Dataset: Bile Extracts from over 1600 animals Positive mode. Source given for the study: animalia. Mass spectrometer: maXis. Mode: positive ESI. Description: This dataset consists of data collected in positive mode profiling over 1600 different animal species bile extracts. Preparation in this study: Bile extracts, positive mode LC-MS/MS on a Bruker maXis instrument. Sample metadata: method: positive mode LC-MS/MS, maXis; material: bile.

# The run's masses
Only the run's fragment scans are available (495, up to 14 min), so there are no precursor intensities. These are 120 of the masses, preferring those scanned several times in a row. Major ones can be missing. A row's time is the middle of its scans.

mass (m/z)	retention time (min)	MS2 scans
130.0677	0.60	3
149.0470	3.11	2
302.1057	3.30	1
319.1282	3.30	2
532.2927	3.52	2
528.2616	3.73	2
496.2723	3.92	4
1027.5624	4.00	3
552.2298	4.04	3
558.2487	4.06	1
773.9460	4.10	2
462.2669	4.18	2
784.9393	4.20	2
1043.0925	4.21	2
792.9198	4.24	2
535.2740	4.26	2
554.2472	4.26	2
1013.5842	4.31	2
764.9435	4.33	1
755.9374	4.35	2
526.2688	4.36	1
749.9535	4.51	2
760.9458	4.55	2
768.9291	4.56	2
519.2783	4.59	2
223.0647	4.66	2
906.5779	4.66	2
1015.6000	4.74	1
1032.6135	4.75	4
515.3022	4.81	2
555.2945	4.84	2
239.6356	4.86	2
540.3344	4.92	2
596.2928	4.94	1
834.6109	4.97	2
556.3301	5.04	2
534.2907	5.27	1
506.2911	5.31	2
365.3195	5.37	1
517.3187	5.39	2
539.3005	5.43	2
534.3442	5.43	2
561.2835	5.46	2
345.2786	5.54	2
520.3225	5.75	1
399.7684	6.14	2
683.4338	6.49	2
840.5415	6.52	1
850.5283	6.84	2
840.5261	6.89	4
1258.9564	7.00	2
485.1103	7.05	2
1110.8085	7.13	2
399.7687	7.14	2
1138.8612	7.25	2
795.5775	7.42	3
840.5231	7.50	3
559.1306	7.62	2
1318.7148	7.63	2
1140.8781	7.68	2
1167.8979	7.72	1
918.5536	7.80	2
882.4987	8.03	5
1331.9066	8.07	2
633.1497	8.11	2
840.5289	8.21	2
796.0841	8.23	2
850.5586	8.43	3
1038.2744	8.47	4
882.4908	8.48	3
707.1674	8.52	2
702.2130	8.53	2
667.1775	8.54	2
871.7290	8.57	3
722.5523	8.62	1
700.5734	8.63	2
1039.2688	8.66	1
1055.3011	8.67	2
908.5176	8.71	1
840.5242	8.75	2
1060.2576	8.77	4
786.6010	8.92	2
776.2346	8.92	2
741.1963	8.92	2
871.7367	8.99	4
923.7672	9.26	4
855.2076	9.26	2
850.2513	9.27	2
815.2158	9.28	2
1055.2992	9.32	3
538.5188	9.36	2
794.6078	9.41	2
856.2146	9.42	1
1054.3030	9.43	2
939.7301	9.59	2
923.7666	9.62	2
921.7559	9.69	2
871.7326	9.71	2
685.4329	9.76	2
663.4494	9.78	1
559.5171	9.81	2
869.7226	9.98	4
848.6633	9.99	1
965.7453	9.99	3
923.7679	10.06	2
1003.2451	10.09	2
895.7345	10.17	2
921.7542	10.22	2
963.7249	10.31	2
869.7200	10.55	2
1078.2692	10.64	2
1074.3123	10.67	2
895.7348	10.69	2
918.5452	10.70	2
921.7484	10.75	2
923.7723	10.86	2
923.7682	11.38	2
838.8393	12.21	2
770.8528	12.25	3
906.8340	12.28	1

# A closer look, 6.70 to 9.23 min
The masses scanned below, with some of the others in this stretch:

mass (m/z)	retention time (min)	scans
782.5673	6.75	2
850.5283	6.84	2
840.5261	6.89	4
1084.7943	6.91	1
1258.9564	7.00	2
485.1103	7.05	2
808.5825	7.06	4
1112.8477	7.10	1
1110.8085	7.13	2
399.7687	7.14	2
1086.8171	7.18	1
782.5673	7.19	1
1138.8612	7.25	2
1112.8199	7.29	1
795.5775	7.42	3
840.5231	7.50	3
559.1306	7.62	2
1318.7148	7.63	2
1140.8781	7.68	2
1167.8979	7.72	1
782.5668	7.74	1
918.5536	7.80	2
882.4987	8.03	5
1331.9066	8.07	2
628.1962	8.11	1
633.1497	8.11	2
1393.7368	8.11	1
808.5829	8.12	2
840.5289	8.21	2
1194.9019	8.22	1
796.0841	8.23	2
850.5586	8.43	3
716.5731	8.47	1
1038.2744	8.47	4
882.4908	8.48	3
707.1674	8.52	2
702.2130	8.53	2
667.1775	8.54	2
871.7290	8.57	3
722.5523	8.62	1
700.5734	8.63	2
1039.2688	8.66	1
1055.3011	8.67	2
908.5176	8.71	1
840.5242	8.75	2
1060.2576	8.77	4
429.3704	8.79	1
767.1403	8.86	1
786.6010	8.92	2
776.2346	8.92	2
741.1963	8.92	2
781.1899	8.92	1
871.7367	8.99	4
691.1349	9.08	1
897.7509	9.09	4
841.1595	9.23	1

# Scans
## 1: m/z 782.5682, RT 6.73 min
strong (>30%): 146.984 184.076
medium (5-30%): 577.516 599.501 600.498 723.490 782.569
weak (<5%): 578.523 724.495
Composition C42H82NNaO8P+; not identified further. Estimated probability 0.97. Likely class: Glycerophospholipids.
Peak assignments: 782.569: C42H82NNaO8P+ precursor; 723.490: C39H73NaO8P+; 184.076: C12H10NO+; 146.984: C4H4O4P+

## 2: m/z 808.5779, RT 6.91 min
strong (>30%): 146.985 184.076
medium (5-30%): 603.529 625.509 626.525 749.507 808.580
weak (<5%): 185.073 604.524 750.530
Best ion formula, uncertain: C46H81NO8P+. What was isolated is the M+2 isotope of that ion. Estimated probability 0.50.

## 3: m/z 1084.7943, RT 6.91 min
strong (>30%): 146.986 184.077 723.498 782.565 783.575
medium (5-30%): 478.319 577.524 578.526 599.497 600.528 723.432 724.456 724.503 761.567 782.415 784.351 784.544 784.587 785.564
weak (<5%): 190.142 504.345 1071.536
Best ion formula, uncertain: C64H111NO10P+. Estimated probability 0.75.
Peak assignments: 785.564: C44H82O9P+; 784.587: C44H83NO8P+; 784.544: C43H79NO9P+; 782.565: C44H81NO8P+; 724.503: C44H71NO5P+; 724.456: C39H67NO9P+

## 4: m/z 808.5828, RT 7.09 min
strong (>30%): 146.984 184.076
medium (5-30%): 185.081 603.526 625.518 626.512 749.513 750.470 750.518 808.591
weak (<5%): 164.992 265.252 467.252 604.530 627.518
Tentatively the lipid PC 38:5 (C46H82NO8P, [M+H]+). A better scan would help confirm this. Estimated probability 0.63.
Peak assignments: 808.591: C46H83NO8P+ precursor; 749.513: C43H74O8P+; 467.252: C25H40O6P+; 184.076: C12H10NO+; 146.984: C4H4O4P+

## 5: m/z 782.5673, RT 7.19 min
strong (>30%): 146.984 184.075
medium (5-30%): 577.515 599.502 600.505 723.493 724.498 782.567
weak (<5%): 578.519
Composition C42H82NNaO8P+; not identified further. Estimated probability 0.97. Likely class: Glycerophospholipids.
Peak assignments: 782.567: C42H82NNaO8P+ precursor; 723.493: C39H73NaO8P+; 184.075: C12H10NO+; 146.984: C4H4O4P+

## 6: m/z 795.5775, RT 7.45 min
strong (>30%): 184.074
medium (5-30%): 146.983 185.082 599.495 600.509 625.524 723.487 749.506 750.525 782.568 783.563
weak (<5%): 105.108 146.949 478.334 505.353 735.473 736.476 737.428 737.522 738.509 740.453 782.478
Best ion formula, uncertain: C45H81NO8P+.

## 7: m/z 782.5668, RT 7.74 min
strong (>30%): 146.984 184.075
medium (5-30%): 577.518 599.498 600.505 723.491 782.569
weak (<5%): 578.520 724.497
Composition C42H82NNaO8P+; not identified further. Estimated probability 0.97. Likely class: Glycerophospholipids.
Peak assignments: 782.569: C42H82NNaO8P+ precursor; 723.491: C39H73NaO8P+; 600.505: C33H72NNaO4P+; 599.498: C37H68NaO4+; 184.075: C12H10NO+; 146.984: C4H4O4P+

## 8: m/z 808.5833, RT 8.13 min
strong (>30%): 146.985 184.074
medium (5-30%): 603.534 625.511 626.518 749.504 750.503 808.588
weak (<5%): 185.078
Best ion formula, uncertain: C44H84NNaO8P+. A better scan would help confirm this.

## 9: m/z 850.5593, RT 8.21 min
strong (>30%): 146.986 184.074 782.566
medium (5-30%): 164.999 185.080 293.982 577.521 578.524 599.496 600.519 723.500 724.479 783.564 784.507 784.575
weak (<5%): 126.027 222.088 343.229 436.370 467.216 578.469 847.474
Best ion formula, uncertain: C47H81NO10P+. Estimated probability 0.53.
Peak assignments: 784.507: C42H75NO10P+; 724.479: C44H69O6P+•; 600.519: C35H70NO6+; 578.524: C33H73NO4P+; 578.469: C35H65NO3P+; 467.216: C24H36O7P+; 222.088: C8H17NO4P+; 184.074: C5H15NO4P+

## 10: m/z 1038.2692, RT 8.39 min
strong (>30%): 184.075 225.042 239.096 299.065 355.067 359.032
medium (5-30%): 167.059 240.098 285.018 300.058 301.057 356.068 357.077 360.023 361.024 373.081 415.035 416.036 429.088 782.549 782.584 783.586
Reads as siloxane background ion. A better scan would help confirm this. Estimated probability 0.93.

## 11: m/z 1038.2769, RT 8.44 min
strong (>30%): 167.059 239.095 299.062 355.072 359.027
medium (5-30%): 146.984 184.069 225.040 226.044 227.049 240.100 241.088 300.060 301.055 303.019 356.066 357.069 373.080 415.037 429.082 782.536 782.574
Reads as siloxane background ion. A better scan would help confirm this. Estimated probability 0.92.

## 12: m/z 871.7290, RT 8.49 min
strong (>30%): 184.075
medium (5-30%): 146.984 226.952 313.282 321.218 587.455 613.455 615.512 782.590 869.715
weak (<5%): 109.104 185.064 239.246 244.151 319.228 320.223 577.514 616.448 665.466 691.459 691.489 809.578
Tentatively the lipid PC O-42:3 (C50H96NO7P, [M+NH4]+). Estimated probability 0.56.
Peak assignments: 615.512: C36H72O5P+; 613.455: C35H66O6P+; 587.455: C32H64N2O5P+; 146.984: C4H4O4P+

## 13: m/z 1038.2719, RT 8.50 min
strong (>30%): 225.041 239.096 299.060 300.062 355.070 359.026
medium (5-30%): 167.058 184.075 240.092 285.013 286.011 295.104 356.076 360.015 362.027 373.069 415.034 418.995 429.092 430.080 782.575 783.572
Reads as siloxane background ion. Estimated probability 0.95.

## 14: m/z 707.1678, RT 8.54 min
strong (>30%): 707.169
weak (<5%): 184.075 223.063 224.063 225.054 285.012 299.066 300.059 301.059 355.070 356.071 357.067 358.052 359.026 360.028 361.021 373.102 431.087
Reads as siloxane background ion. A better scan would help confirm this. Estimated probability 0.93.

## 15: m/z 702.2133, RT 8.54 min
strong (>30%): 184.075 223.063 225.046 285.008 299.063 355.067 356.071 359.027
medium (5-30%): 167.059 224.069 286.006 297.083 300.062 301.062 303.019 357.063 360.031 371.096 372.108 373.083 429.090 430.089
Reads as siloxane background ion. Estimated probability 0.95.

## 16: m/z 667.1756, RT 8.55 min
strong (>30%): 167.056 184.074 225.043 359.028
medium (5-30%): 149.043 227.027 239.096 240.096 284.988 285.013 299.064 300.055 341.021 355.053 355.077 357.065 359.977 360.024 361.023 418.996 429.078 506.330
Reads as siloxane background ion. A better scan would help confirm this. Estimated probability 0.93.

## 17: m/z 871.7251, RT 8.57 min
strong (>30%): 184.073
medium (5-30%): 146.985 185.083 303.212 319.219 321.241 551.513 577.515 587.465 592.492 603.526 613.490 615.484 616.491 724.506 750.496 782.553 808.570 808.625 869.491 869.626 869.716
Best ion formula, uncertain: C50H100N2O7P+. Estimated probability 0.61.
Peak assignments: 615.484: C34H68N2O5P+; 613.490: C31H70N2O7P+; 551.513: C34H67N2O3+; 321.241: C20H33O3+; 303.212: C23H27+; 184.073: C5H15NO4P+

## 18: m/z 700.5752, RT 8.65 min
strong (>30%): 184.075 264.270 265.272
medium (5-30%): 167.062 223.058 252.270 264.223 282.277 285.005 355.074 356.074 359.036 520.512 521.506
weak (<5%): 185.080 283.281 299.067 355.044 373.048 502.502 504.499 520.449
[M+H]+ of HexCer 18:1;O2/16:0, C40H77NO8 (rule-based lipid annotation).
Peak assignments: 521.506: C38H65+; 282.277: C18H36NO+; 264.270: C18H34N+

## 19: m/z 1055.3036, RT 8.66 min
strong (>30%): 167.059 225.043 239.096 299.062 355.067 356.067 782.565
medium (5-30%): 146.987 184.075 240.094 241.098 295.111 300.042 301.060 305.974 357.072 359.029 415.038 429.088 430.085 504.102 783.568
Reads as siloxane background ion. A better scan would help confirm this. Estimated probability 0.93.

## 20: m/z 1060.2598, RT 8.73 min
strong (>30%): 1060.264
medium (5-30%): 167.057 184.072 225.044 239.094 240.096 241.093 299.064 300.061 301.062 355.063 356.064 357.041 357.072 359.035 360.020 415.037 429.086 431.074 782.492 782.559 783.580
Reads as siloxane background ion. A better scan would help confirm this. Estimated probability 0.92.

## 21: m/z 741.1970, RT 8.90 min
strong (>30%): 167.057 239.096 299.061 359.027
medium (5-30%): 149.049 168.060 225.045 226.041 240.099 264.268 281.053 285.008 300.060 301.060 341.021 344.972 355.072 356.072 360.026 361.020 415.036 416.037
Reads as siloxane background ion. Estimated probability 0.95.

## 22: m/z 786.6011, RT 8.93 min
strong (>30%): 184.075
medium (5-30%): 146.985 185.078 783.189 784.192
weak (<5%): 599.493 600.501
Composition C44H85NO8P+; not identified further. Estimated probability 0.99. Likely class: Glycerophospholipids.
Peak assignments: 184.075: C12H10NO+; 146.985: C4H4O4P+

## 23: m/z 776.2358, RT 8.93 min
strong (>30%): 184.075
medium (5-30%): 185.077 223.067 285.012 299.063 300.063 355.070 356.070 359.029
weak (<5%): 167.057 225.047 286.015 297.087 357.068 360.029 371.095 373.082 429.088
Reads as siloxane background ion. A better scan would help confirm this. Estimated probability 0.93.

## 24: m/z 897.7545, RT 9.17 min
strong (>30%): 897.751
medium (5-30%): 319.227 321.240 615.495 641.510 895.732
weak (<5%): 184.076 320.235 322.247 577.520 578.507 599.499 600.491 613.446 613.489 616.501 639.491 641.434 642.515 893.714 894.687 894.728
Best ion formula, uncertain: C55H102NaO7+. A better scan would help confirm this. Estimated probability 0.78.
Peak assignments: 897.751: C55H102NaO7+ precursor; 642.515: C39H71NaO5+•; 641.510: C39H70NaO5+; 639.491: C39H68NaO5+; 613.446: C36H62NaO6+; 577.520: C37H69O4+; 321.240: C18H34NaO3+; 320.235: C20H32O3+•; 319.227: C20H31O3+

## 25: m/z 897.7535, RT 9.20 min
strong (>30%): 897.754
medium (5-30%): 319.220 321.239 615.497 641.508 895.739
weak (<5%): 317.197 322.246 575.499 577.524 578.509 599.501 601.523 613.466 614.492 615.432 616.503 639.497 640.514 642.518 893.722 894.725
Best ion formula, uncertain: C55H102NaO7+. A better scan would help confirm this. Estimated probability 0.79.
Peak assignments: 897.754: C55H102NaO7+ precursor; 642.518: C39H71NaO5+•; 641.508: C39H70NaO5+; 639.497: C39H68NaO5+; 321.239: C18H34NaO3+; 317.197: C16H29O6+

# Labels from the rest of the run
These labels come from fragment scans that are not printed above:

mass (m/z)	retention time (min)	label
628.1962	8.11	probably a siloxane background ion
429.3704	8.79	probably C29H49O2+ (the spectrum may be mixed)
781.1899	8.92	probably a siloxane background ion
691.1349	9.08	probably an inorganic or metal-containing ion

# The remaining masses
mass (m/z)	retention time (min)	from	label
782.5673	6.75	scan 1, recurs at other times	C42H82NNaO8P+ (perhaps background, or a peak's tail)
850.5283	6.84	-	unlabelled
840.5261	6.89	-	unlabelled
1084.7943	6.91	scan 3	tentatively C64H111NO10P+
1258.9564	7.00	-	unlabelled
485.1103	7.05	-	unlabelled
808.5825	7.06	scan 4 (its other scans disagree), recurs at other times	tentatively PC 38:5, C46H82NO8P [M+H]+ (perhaps background, or a peak's tail)
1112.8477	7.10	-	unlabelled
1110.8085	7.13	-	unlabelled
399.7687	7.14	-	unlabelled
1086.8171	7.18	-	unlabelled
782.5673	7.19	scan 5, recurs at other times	C42H82NNaO8P+ (perhaps background, or a peak's tail)
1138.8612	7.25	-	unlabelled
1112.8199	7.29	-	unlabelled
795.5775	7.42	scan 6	perhaps an isotope peak of C45H81NO8P+
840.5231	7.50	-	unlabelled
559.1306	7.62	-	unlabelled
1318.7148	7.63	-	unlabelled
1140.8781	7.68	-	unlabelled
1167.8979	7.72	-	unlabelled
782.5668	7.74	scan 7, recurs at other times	C42H82NNaO8P+ (perhaps background, or a peak's tail)
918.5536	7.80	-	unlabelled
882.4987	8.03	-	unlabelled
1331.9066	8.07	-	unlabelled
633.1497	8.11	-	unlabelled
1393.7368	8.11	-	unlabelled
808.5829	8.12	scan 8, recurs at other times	tentatively C44H84NNaO8P+ (perhaps background, or a peak's tail)
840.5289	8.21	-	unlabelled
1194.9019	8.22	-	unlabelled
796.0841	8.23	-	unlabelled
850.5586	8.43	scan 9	tentatively C47H81NO10P+
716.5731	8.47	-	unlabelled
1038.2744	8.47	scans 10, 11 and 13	probably a siloxane background ion
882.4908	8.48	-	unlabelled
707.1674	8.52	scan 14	probably a siloxane background ion
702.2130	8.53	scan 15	probably a siloxane background ion
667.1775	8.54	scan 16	probably a siloxane background ion
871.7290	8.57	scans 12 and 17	tentatively PC O-42:3, C50H96NO7P [M+NH4]+
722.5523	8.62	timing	probably [M+Na]+ of the molecule that gives 700.5734 (HexCer 18:1;O2/16:0)
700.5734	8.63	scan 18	HexCer 18:1;O2/16:0, C40H77NO8 [M+H]+
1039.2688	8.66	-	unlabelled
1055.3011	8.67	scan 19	probably a siloxane background ion
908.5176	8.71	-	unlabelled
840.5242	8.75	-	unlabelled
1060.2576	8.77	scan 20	probably a siloxane background ion
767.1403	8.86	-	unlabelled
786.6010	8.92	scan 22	C44H85NO8P+
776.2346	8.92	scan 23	probably a siloxane background ion
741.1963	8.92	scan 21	probably a siloxane background ion
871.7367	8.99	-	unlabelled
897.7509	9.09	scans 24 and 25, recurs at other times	tentatively C55H102NaO7+ (perhaps background, or a peak's tail)
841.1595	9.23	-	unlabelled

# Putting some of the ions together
- At 8.63 min, 2 masses probably come from one molecule, HexCer 18:1;O2/16:0 (C40H77NO8): 700.5734 [M+H]+ and 722.5523 [M+Na]+.